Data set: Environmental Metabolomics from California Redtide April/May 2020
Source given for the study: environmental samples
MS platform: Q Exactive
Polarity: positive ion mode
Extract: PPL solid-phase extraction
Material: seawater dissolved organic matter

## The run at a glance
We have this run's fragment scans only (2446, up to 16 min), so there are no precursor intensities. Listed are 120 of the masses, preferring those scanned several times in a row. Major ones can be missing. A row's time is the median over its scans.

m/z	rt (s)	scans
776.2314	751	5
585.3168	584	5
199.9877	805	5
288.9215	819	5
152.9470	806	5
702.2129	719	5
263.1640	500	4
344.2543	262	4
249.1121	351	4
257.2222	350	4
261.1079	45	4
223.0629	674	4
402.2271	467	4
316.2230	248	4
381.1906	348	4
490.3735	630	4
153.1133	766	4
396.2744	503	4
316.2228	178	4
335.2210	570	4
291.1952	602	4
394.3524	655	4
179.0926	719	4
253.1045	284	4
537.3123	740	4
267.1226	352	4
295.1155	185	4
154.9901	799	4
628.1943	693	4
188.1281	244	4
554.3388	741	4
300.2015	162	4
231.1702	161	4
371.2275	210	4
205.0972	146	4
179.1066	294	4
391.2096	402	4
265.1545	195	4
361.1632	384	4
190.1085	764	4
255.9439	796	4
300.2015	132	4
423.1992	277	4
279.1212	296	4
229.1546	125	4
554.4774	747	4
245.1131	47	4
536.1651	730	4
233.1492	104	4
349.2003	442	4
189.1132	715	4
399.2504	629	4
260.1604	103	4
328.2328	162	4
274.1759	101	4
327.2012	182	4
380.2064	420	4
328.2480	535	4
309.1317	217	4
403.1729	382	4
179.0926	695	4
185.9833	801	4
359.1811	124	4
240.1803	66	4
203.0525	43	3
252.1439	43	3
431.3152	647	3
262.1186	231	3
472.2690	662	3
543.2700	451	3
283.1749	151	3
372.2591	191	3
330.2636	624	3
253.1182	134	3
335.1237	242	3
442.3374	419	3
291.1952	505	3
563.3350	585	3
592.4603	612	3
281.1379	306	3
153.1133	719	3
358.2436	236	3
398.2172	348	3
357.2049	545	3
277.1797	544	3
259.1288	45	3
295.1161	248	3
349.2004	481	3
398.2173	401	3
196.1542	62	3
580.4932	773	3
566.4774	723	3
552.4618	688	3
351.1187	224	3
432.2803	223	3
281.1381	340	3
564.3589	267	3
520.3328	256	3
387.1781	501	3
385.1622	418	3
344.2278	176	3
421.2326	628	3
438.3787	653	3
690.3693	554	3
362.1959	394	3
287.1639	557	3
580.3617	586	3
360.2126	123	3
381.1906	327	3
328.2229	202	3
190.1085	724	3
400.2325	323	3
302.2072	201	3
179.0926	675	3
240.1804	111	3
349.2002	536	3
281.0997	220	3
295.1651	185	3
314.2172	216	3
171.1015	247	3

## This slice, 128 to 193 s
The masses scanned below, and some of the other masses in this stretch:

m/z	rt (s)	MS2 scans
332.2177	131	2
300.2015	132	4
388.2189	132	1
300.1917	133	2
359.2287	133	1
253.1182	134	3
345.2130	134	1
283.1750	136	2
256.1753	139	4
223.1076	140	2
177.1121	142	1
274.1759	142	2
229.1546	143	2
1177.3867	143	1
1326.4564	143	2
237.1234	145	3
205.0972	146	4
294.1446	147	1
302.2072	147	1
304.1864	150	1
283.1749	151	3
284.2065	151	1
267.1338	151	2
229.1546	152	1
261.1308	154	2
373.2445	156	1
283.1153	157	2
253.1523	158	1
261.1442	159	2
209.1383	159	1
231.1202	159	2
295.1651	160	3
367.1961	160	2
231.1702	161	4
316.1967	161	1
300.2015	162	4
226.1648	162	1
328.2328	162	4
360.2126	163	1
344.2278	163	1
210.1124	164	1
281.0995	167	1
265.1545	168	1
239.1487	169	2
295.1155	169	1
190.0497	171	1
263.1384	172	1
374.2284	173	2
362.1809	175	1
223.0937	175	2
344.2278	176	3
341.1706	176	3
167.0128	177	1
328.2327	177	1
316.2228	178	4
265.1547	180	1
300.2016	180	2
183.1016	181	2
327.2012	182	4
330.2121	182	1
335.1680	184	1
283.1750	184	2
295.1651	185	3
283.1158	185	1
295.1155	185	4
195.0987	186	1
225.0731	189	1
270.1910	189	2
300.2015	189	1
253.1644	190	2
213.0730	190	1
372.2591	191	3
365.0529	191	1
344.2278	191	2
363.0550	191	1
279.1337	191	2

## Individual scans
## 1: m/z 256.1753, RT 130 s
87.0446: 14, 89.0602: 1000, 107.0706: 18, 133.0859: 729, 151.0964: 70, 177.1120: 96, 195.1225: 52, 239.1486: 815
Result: pentaethylene glycol, OCCOCCOCCOCCOCCO; C10H22O6, [M+NH4]+. No standard was run. Class: Organooxygen compounds.
Assigned peaks: 89.0602 C4H9O2+ (*CCOCCO); 151.0964 C6H15O4+ (*OCCOCCOCCO); 177.1120 C8H17O4+ (*CCOCCOCCOCCO); 195.1225 C8H19O5+ (*OCCOCCOCCOCCO); 239.1486 C10H23O6+
Chance of each structure for C10H22O6 [M+NH4]+: 0.91 pentaethylene glycol, OCCOCCOCCOCCOCCO; 0.09 none of these

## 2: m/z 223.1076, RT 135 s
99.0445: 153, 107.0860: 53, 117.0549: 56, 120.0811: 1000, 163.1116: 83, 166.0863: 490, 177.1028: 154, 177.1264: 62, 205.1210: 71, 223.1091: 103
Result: The ion is C11H15N2O3+. Class: Carboxylic acids and derivatives.
Assigned peaks: 99.0445 C5H7O2+; 107.0860 C8H11+; 117.0549 C5H9O3+; 120.0811 C8H10N+; 166.0863 C9H12NO2+; 177.1028 C10H13N2O+; 223.1091 C11H15N2O3+ precursor

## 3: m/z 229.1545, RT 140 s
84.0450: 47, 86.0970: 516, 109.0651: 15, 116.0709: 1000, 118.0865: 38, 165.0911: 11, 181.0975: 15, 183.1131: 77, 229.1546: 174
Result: Tentatively H-Ile-Pro-OH, CCC(C)C(N)C(=O)N1CCCC1C(=O)O or a related isomer (C11H20N2O3, [M+H]+). Class: Carboxylic acids and derivatives.
Assigned peaks: 84.0450 C4H6NO+; 86.0970 C5H12N+; 116.0709 C5H10NO2+; 183.1131 C9H15N2O2+; 229.1546 C11H21N2O3+ precursor
Chance of each structure for C11H20N2O3 [M+H]+: 0.18 H-Ile-Pro-OH, CCC(C)C(N)C(=O)N1CCCC1C(=O)O; 0.14 Leucylproline, CC(C)CC(N)C(=O)N1CCCC1C(=O)O; 0.68 none of these

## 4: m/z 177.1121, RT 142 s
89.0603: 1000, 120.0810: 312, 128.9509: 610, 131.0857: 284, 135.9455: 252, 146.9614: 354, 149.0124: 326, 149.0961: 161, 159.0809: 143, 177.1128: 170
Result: The ion at 89.0603 would be the monomer if this is a proton-bound dimer. Low-mass fragments fit 120.0810 C8H10N+, 89.0603 C4H9O2+. Possible markers: 120.0810 (phenylalanine immonium), 89.0603 (polyethylene glycol unit). Formula: undetermined. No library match.

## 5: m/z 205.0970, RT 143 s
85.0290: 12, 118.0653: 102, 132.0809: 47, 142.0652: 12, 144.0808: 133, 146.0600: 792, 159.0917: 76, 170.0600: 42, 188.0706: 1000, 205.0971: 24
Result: Level 2: Tryptophan | C11H12N2O2 | [M+H]+ | NC(Cc1c[nH]c2ccccc12)C(=O)O Ambiguous: O=C(O)CNCc1c[nH]c2ccccc12 fits too. Belongs to Indoles and derivatives.
Assigned peaks: 118.0653 C8H8N+; 132.0809 C9H10N+; 142.0652 C10H8N+; 144.0808 C10H10N+; 146.0600 C9H8NO+; 159.0917 C10H11N2+; 170.0600 C11H8NO+; 188.0706 C11H10NO2+; 205.0971 C11H13N2O2+ precursor

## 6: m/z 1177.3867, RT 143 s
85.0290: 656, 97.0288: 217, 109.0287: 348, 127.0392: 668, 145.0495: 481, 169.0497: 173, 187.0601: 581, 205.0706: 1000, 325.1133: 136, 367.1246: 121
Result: Low-mass fragments fit 169.0497 C8H9O4+, 145.0495 C6H9O4+, 127.0392 C6H7O3+, 109.0287 C6H5O2+, 97.0288 C5H5O2+, 85.0290 C4H5O2+. Formula: undetermined. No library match.

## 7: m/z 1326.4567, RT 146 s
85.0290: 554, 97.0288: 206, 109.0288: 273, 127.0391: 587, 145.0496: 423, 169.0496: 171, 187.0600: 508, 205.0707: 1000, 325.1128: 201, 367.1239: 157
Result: Low-mass fragments fit 169.0496 C8H9O4+, 145.0496 C6H9O4+, 127.0391 C6H7O3+, 109.0288 C6H5O2+, 97.0288 C5H5O2+, 85.0290 C4H5O2+. Formula: undetermined. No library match.

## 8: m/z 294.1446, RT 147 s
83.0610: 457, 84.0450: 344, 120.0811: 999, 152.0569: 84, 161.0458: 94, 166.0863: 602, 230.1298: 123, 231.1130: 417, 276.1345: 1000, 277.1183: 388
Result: Tentatively Gln-Phe, NC(=O)CCC(N)C(=O)NC(Cc1ccccc1)C(=O)O or a related isomer (C14H19N3O4, [M+H]+). Class: Carboxylic acids and derivatives.
Assigned peaks: 83.0610 C4H7N2+; 84.0450 C4H6NO+; 120.0811 C8H10N+; 166.0863 C9H12NO2+; 230.1298 C13H16N3O+; 231.1130 C13H15N2O2+; 276.1345 C14H18N3O3+; 277.1183 C14H17N2O4+

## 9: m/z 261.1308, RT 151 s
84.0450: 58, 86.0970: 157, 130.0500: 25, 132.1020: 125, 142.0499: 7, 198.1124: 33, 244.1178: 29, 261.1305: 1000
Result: Low-mass fragments fit 132.1020 C6H14NO2+, 86.0970 C5H12N+, 84.0450 C4H6NO+. Possible markers: 86.0970 (leucine or isoleucine immonium), 84.0450 (glutamate or glutamine fragment). Formula: undetermined. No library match.

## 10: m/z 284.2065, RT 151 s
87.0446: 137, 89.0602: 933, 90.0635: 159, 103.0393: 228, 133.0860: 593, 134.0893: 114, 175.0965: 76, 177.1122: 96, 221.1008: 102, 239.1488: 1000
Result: [M+NH4]+ of C12H26O6; best candidate, uncertain: 3,6,9,12,15-Pentaoxaheptadecan-1-ol, CCOCCOCCOCCOCCOCCO. Class: Organooxygen compounds.
Assigned peaks: 87.0446 C4H7O2+; 89.0602 C4H9O2+; 103.0393 C4H7O3+; 239.1488 C10H23O6+
Chance of each structure for C12H26O6 [M+NH4]+: 0.52 3,6,9,12,15-Pentaoxaheptadecan-1-ol, CCOCCOCCOCCOCCOCCO; 0.48 none of these

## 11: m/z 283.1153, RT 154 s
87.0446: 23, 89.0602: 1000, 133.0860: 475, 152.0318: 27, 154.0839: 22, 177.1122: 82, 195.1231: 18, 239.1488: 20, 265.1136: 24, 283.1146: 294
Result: Tentative composition C12H20NaO6+.
Assigned peaks: 89.0602 C4H9O2+; 177.1122 C8H17O4+; 283.1146 C12H20NaO6+ precursor

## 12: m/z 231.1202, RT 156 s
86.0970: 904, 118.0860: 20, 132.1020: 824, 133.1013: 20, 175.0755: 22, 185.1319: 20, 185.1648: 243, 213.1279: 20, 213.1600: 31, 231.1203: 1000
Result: Low-mass fragments fit 86.0970 C5H12N+. Possible markers: 86.0970 (leucine or isoleucine immonium). Formula: undetermined. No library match.

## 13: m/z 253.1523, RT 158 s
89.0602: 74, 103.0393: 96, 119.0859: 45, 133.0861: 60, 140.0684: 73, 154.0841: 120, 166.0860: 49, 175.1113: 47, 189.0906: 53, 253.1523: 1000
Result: Ion C11H22N2NaO3+, likely [M+Na]+ of C11H22N2O3; structure open. Class: Carboxylic acids and derivatives. This scan alone may not settle the call.
Assigned peaks: 103.0393 C4H7O3+; 119.0859 C9H11+; 140.0684 C5H11NNaO2+; 154.0841 C6H13NNaO2+; 166.0860 C9H12NO2+; 253.1523 C11H22N2NaO3+ precursor

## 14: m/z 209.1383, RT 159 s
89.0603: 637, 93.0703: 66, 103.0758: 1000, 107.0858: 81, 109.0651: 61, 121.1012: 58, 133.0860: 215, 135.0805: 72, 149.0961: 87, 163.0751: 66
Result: [M+H]+ of C9H20O5, probably COCCOCCOCCOCCO. Class: Organooxygen compounds.
Assigned peaks: 89.0603 C4H9O2+; 93.0703 C7H9+; 103.0758 C5H11O2+ (*CCOCCOC); 107.0858 C8H11+; 109.0651 C7H9O+
Chance of each structure for C9H20O5 [M+H]+: 0.79 COCCOCCOCCOCCO; 0.21 none of these

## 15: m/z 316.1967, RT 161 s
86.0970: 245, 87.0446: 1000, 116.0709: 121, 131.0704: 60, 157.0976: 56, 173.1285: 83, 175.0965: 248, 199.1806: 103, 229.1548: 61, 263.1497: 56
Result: Low-mass fragments fit 173.1285 C8H17N2O2+, 157.0976 C7H13N2O2+, 116.0709 C5H10NO2+, 87.0446 C4H7O2+, 86.0970 C5H12N+. Possible markers: 86.0970 (leucine or isoleucine immonium). Formula: undetermined. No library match.

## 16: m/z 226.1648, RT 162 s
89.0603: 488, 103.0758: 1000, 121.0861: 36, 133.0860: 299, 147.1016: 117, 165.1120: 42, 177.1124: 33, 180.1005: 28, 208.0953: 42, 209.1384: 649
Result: Comes out with scan 14, and the two masses fit one molecule, C9H20O5, as [M+H]+ there and [M+NH4]+ here. [M+NH4]+ of C9H20O5, probably COCCOCCOCCOCCO. Class: Organooxygen compounds.
Assigned peaks: 89.0603 C4H9O2+; 103.0758 C5H11O2+ (*CCOCCOC); 147.1016 C7H15O3+ (*CCOCCOCCOC); 165.1120 C7H17O4+; 209.1384 C9H21O5+
Chance of each structure for C9H20O5 [M+NH4]+: 0.81 COCCOCCOCCOCCO; 0.19 none of these

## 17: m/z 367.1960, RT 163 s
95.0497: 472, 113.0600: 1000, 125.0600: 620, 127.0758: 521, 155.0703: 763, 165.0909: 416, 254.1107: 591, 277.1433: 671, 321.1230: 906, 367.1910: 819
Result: Low-mass fragments fit 155.0703 C8H11O3+, 127.0758 C7H11O2+, 125.0600 C7H9O2+, 113.0600 C6H9O2+, 95.0497 C6H7O+. Formula: undetermined. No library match.

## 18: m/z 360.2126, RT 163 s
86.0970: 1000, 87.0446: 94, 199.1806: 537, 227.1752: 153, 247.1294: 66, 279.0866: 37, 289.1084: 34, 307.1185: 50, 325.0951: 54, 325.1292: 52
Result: Ion C16H30N3O6+, likely [M+H]+ of C16H29N3O6; structure open.
Assigned peaks: 86.0970 C5H12N+; 87.0446 C4H7O2+; 199.1806 C11H23N2O+; 227.1752 C12H23N2O2+; 247.1294 C10H19N2O5+
Chance of each structure for C16H29N3O6 [M+H]+: 0.11 Ile-Ile-Asp, CCC(C)C(N)C(=O)NC(C(=O)NC(CC(=O)O)C(=O)O)C(C)CC; 0.09 Ile-Leu-Asp, CCC(C)C(N)C(=O)NC(CC(C)C)C(=O)NC(CC(=O)O)C(=O)O; 0.08 Leu-Ile-Asp, CCC(C)C(NC(=O)C(N)CC(C)C)C(=O)NC(CC(=O)O)C(=O)O; 0.06 Leu-Leu-Asp, CC(C)CC(N)C(=O)NC(CC(C)C)C(=O)NC(CC(=O)O)C(=O)O; 0.66 none of these

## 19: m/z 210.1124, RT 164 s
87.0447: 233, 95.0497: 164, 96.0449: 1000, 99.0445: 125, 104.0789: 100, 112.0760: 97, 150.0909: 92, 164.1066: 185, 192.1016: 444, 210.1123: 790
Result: The ion is C11H16NO3+.
Assigned peaks: 87.0447 C4H7O2+; 95.0497 C6H7O+; 96.0449 C5H6NO+; 99.0445 C5H7O2+; 112.0760 C6H10NO+; 150.0909 C9H12NO+; 164.1066 C10H14NO+; 192.1016 C11H14NO2+; 210.1123 C11H16NO3+ precursor

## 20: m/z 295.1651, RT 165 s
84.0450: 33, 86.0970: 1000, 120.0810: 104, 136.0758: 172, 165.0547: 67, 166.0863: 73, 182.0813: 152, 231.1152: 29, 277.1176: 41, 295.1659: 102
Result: Tentatively H-Leu-Tyr-OH, CC(C)CC(N)C(=O)NC(Cc1ccc(O)cc1)C(=O)O or a related isomer (C15H22N2O4, [M+H]+). Class: Carboxylic acids and derivatives.
Assigned peaks: 86.0970 C5H12N+; 120.0810 C8H10N+; 136.0758 C8H10NO+; 165.0547 C9H9O3+; 166.0863 C9H12NO2+; 182.0813 C9H12NO3+; 295.1659 C15H23N2O4+ precursor

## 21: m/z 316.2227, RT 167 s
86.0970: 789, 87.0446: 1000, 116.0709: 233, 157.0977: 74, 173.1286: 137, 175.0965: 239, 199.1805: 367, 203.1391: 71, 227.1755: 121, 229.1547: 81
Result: Ion C15H30N3O4+, likely [M+H]+ of C15H29N3O4; structure open. This scan alone may not settle the call.
Assigned peaks: 86.0970 C5H12N+; 87.0446 C4H7O2+; 116.0709 C5H10NO2+; 157.0977 C7H13N2O2+; 173.1286 C8H17N2O2+; 175.0965 C8H15O4+; 199.1805 C11H23N2O+; 203.1391 C9H19N2O3+; 227.1755 C12H23N2O2+; 229.1547 C11H21N2O3+

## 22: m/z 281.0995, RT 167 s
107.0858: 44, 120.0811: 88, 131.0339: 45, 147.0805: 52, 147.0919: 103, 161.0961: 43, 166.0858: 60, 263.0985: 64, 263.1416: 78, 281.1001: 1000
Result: Low-mass fragments fit 147.0919 C9H11N2+, 131.0339 C5H7O4+, 120.0811 C8H10N+, 107.0858 C8H11+. Possible markers: 120.0811 (phenylalanine immonium). Formula: undetermined. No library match.

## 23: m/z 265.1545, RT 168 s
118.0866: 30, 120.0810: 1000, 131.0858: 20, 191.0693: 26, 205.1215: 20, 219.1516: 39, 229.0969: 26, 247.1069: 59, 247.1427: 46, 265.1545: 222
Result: [M+H]+ of C14H20N2O3; probably Phenylalanylvaline, CC(C)C(NC(=O)C(N)Cc1ccccc1)C(=O)O or a near isomer. Class: Carboxylic acids and derivatives.
Assigned peaks: 120.0810 C8H10N+; 265.1545 C14H21N2O3+ precursor

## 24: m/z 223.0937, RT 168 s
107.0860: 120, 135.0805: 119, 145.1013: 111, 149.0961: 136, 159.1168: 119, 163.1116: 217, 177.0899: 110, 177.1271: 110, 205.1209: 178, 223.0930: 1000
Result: Low-mass fragments fit 107.0860 C8H11+. Formula: undetermined. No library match.

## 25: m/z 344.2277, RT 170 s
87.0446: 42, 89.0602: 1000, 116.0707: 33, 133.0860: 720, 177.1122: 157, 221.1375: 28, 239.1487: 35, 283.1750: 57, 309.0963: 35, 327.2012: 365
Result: [M+NH4]+ of C14H30O8, probably heptaethylene glycol, OCCOCCOCCOCCOCCOCCOCCO. Class: Organooxygen compounds.
Assigned peaks: 87.0446 C4H7O2+; 89.0602 C4H9O2+ (*CCOCCO); 177.1122 C8H17O4+ (*CCOCCOCCOCCO); 283.1750 C12H27O7+ (*OCCOCCOCCOCCOCCOCCO); 327.2012 C14H31O8+
Chance of each structure for C14H30O8 [M+NH4]+: 0.85 heptaethylene glycol, OCCOCCOCCOCCOCCOCCOCCO; 0.15 none of these

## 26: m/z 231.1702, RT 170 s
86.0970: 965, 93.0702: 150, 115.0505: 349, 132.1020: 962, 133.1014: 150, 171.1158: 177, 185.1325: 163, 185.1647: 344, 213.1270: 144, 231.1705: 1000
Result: Comes out with scan 13, and together they fit one molecule, C11H22N2O3, as [M+Na]+ there and [M+H]+ here. The ion is then C11H23N2O3+.
Assigned peaks: 86.0970 C5H12N+; 93.0702 C7H9+; 115.0505 C4H7N2O2+; 132.1020 C6H14NO2+; 185.1647 C10H21N2O+; 231.1705 C11H23N2O3+ precursor

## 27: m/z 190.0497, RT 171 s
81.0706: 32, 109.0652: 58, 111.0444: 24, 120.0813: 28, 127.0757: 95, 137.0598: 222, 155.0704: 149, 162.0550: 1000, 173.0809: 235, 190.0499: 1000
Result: [M+H]+ of C10H7NO3; best candidate, uncertain: Kynurenic acid, O=C(O)c1cc(=O)c2ccccc2[nH]1.
Assigned peaks: 162.0550 C9H8NO2+; 190.0499 C10H8NO3+ precursor
Chance of each structure for C10H7NO3 [M+H]+: 0.63 Kynurenic acid, O=C(O)c1cc(=O)c2ccccc2[nH]1; 0.06 8-hydroxy-2-quinolinecarboxylic acid, O=C(O)c1ccc2cccc(O)c2n1; 0.31 none of these

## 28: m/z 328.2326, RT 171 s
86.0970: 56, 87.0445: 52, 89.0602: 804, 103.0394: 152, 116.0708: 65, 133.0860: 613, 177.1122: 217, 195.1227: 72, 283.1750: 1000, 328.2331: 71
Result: [M+NH4]+ of C14H30O7; best candidate, uncertain: CCOCCOCCOCCOCCOCCOCCO. Class: Organooxygen compounds.
Assigned peaks: 87.0445 C4H7O2+; 89.0602 C4H9O2+; 103.0394 C4H7O3+; 177.1122 C8H17O4+; 195.1227 C8H19O5+; 283.1750 C12H27O7+; 328.2331 C14H34NO7+ precursor
Chance of each structure for C14H30O7 [M+NH4]+: 0.61 CCOCCOCCOCCOCCOCCOCCO; 0.39 none of these

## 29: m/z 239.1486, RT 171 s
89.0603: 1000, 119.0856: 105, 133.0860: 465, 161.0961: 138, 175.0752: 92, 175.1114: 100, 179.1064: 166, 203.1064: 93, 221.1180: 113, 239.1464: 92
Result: Tentative composition C10H23O6+.
Assigned peaks: 89.0603 C4H9O2+; 119.0856 C9H11+
Chance of each structure for C10H22O6 [M+H]+: 0.41 pentaethylene glycol, OCCOCCOCCOCCOCCO; 0.59 none of these

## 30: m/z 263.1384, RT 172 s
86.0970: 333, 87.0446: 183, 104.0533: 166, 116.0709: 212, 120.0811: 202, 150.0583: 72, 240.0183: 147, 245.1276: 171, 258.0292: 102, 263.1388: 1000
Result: Ion C14H19N2O3+, likely [M+H]+ of C14H18N2O3; structure open. Class: Carboxylic acids and derivatives. This scan alone may not settle the call.
Assigned peaks: 86.0970 C5H12N+; 87.0446 C4H7O2+; 116.0709 C5H10NO2+; 120.0811 C8H10N+; 263.1388 C14H19N2O3+ precursor
Chance of each structure for C14H18N2O3 [M+H]+: 0.41 Prolylyphenylalanine, O=C(O)C(Cc1ccccc1)NC(=O)C1CCCN1; 0.59 none of these

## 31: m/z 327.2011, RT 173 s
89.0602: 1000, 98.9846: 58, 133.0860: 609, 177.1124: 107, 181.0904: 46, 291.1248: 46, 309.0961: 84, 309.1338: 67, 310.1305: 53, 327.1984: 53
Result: Tentatively heptaethylene glycol, OCCOCCOCCOCCOCCOCCOCCO or a related isomer (C14H30O8, [M+H]+).
Assigned peaks: 89.0602 C4H9O2+; 177.1124 C8H17O4+; 327.1984 C14H31O8+ precursor
Chance of each structure for C14H30O8 [M+H]+: 0.13 heptaethylene glycol, OCCOCCOCCOCCOCCOCCOCCO; 0.87 none of these

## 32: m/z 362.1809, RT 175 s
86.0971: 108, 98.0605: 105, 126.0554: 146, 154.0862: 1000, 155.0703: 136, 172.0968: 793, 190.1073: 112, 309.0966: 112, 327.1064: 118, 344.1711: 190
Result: The ion is C16H28NO8+.
Assigned peaks: 86.0971 C5H12N+; 98.0605 C5H8NO+; 126.0554 C6H8NO2+; 154.0862 C8H12NO2+; 155.0703 C8H11O3+; 172.0968 C8H14NO3+; 190.1073 C8H16NO4+; 344.1711 C16H26NO7+

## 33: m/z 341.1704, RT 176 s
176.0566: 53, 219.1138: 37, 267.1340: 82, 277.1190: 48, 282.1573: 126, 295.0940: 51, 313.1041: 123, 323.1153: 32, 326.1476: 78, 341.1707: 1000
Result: Likely metal adduct ion.

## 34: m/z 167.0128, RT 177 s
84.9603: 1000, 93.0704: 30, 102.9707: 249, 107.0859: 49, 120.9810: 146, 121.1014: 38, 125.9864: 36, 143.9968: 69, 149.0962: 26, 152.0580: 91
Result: Likely inorganic or metal-containing ion.

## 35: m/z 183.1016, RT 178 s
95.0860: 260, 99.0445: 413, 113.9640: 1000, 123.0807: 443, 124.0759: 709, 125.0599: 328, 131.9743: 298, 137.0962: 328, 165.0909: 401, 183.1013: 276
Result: Ion C10H15O3+, likely [M+H]+ of C10H14O3; structure open.
Assigned peaks: 95.0860 C7H11+; 99.0445 C5H7O2+; 125.0599 C7H9O2+; 137.0962 C9H13O+; 165.0909 C10H13O2+; 183.1013 C10H15O3+ precursor

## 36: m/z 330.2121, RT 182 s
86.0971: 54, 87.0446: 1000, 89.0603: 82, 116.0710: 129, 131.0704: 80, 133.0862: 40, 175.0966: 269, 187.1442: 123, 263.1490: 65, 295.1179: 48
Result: Low-mass fragments fit 116.0710 C5H10NO2+, 89.0603 C4H9O2+, 87.0446 C4H7O2+, 86.0971 C5H12N+. Formula: undetermined. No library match.

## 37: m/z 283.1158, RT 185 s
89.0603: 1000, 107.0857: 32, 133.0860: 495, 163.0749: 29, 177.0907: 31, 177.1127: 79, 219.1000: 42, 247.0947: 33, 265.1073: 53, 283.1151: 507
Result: Tentative composition C12H20NaO6+. This scan alone may not settle the call.
Assigned peaks: 89.0603 C4H9O2+; 177.1127 C8H17O4+; 219.1000 C11H16NaO3+; 283.1151 C12H20NaO6+ precursor

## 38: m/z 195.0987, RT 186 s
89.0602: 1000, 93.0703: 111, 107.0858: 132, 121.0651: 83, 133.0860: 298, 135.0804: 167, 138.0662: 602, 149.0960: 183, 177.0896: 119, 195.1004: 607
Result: Tentative composition C9H16NaO3+. This spectrum alone may not be enough to confirm it.
Assigned peaks: 89.0602 C4H9O2+; 93.0703 C7H9+; 107.0858 C8H11+; 121.0651 C8H9O+; 177.0896 C9H14NaO2+; 195.1004 C9H16NaO3+ precursor

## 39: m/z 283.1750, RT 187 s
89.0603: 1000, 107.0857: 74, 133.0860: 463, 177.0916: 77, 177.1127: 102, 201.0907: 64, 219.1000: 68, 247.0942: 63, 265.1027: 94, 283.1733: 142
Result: The ion is C12H27O7+. May be an in-source fragment.
Assigned peaks: 89.0603 C4H9O2+; 107.0857 C8H11+; 177.1127 C8H17O4+; 283.1733 C12H27O7+ precursor

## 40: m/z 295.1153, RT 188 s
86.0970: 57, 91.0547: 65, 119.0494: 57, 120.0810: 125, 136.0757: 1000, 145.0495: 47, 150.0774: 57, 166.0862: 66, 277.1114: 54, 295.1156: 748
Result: Ion C11H15N6O4+, likely [M+H]+ of C11H14N6O4; structure open. This scan alone may not settle the call.
Assigned peaks: 86.0970 C5H12N+; 91.0547 C7H7+; 120.0810 C8H10N+; 136.0757 C8H10NO+; 145.0495 C6H9O4+; 150.0774 C6H8N5+; 295.1156 C11H15N6O4+ precursor

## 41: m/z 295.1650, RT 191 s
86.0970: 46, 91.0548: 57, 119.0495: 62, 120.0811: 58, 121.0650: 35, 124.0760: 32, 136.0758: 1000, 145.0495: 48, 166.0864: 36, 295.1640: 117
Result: Tentative: H-Tyr-Leu-OH (C15H22N2O4, [M+H]+), CC(C)CC(NC(=O)C(N)Cc1ccc(O)cc1)C(=O)O, or a close isomer. The spectrum does not separate it from H-Tyr-Ile-OH (CCC(C)C(NC(=O)C(N)Cc1ccc(O)cc1)C(=O)O). Belongs to Carboxylic acids and derivatives.
Assigned peaks: 86.0970 C5H12N+; 91.0548 C7H7+; 119.0495 C8H7O+; 120.0811 C8H10N+; 121.0650 C8H9O+; 136.0758 C8H10NO+; 166.0864 C9H12NO2+; 295.1640 C15H23N2O4+ precursor

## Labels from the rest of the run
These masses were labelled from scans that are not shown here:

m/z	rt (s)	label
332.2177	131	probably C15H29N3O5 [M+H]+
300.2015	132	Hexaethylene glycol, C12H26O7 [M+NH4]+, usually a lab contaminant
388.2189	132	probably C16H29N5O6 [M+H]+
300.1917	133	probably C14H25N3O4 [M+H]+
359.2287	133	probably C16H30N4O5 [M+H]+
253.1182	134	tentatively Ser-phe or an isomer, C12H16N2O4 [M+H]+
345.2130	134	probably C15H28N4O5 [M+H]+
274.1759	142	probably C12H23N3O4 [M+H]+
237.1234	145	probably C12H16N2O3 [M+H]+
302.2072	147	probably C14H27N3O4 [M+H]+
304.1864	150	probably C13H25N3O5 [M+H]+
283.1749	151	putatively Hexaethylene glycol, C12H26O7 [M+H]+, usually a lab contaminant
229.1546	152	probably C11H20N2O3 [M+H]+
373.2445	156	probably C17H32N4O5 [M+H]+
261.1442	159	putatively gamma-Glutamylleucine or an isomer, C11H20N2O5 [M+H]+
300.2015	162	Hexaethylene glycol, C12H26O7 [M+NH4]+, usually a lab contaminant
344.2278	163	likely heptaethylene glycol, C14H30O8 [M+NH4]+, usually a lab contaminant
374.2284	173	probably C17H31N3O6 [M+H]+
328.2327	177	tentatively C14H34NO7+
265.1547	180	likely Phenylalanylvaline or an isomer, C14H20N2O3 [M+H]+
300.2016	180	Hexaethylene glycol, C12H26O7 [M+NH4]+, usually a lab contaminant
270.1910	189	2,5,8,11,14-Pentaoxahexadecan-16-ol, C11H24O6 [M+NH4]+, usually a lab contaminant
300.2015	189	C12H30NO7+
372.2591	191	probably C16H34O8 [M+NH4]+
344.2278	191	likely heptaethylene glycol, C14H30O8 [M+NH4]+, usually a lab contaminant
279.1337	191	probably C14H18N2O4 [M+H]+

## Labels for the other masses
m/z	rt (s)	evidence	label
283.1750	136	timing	probably [M+H]+ of the molecule that gives 300.2015 (Hexaethylene glycol), usually a lab contaminant
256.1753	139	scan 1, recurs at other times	pentaethylene glycol, C10H22O6 [M+NH4]+, usually a lab contaminant (perhaps background, or a peak's tail)
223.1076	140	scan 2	C11H15N2O3+
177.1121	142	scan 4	unknown
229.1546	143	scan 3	tentatively H-Ile-Pro-OH or an isomer, C11H20N2O3 [M+H]+
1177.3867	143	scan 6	unknown
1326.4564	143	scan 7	unknown
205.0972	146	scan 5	putatively Tryptophan or an isomer, C11H12N2O2 [M+H]+
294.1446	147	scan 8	tentatively Gln-Phe or an isomer, C14H19N3O4 [M+H]+
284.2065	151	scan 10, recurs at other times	tentatively 3,6,9,12,15-Pentaoxaheptadecan-1-ol, C12H26O6 [M+NH4]+, usually a lab contaminant (perhaps background, or a peak's tail)
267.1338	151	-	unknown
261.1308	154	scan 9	unknown
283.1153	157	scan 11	tentatively C12H20NaO6+
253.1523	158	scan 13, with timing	probably [M+Na]+ of the molecule that gives 231.1702 (C11H22N2O3)
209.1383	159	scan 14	likely COCCOCCOCCOCCO, C9H20O5 [M+H]+, usually a lab contaminant
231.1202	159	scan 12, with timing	probably [M+Na]+ of the molecule that gives 209.1383 (likely COCCOCCOCCOCCO), usually a lab contaminant
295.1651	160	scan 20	tentatively H-Leu-Tyr-OH or an isomer, C15H22N2O4 [M+H]+
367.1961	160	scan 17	unknown
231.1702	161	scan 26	probably C11H22N2O3 [M+H]+
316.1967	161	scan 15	unknown
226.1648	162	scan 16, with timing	probably [M+NH4]+ of the molecule that gives 209.1383 (likely COCCOCCOCCOCCO), usually a lab contaminant
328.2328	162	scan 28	tentatively CCOCCOCCOCCOCCOCCOCCO, C14H30O7 [M+NH4]+, usually a lab contaminant
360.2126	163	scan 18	probably C16H29N3O6 [M+H]+
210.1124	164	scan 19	C11H16NO3+
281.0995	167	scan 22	unknown
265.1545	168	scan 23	likely Phenylalanylvaline or an isomer, C14H20N2O3 [M+H]+
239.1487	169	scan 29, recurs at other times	tentatively C10H23O6+ (perhaps background, or a peak's tail)
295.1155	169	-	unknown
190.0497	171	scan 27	tentatively Kynurenic acid, C10H7NO3 [M+H]+
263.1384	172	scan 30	probably C14H18N2O3 [M+H]+
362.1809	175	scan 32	C16H28NO8+
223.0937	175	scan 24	unknown
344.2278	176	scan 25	likely heptaethylene glycol, C14H30O8 [M+NH4]+, usually a lab contaminant
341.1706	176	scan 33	probably a metal adduct ion
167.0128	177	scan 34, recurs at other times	probably an inorganic or metal-containing ion (perhaps background, or a peak's tail)
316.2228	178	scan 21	probably C15H29N3O4 [M+H]+
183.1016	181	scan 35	probably C10H14O3 [M+H]+
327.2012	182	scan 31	tentatively heptaethylene glycol or an isomer, C14H30O8 [M+H]+, usually a lab contaminant
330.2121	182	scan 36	unknown
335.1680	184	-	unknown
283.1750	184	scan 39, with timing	probably [M+H]+ of the molecule that gives 300.2016 (Hexaethylene glycol), usually a lab contaminant
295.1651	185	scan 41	tentatively H-Tyr-Leu-OH or an isomer, C15H22N2O4 [M+H]+
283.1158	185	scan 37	tentatively C12H20NaO6+
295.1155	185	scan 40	probably C11H14N6O4 [M+H]+
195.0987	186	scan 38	tentatively C9H16NaO3+
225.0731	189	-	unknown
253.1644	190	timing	probably [M+H]+ of the molecule that gives 270.1910 (2,5,8,11,14-Pentaoxahexadecan-16-ol), usually a lab contaminant
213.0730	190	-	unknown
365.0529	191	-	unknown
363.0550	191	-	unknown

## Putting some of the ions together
- At 132 s, 2 masses probably come from one molecule, Hexaethylene glycol (C12H26O7), usually a lab contaminant: 300.2015 [M+NH4]+ and 283.1750 [M+H]+.
- At 159 s, 3 masses probably come from one molecule, likely COCCOCCOCCOCCO (C9H20O5), usually a lab contaminant: 209.1383 [M+H]+, 231.1202 [M+Na]+ and 226.1648 [M+NH4]+.
- At 161 s, 2 masses probably come from one molecule, C11H22N2O3: 231.1702 [M+H]+ and 253.1523 [M+Na]+.
- At 180 s, 2 masses probably come from one molecule, Hexaethylene glycol (C12H26O7), usually a lab contaminant: 300.2016 [M+NH4]+ and 283.1750 [M+H]+.
- At 189 s, 2 masses probably come from one molecule, 2,5,8,11,14-Pentaoxahexadecan-16-ol (C11H24O6), usually a lab contaminant: 270.1910 [M+NH4]+ and 253.1644 [M+H]+.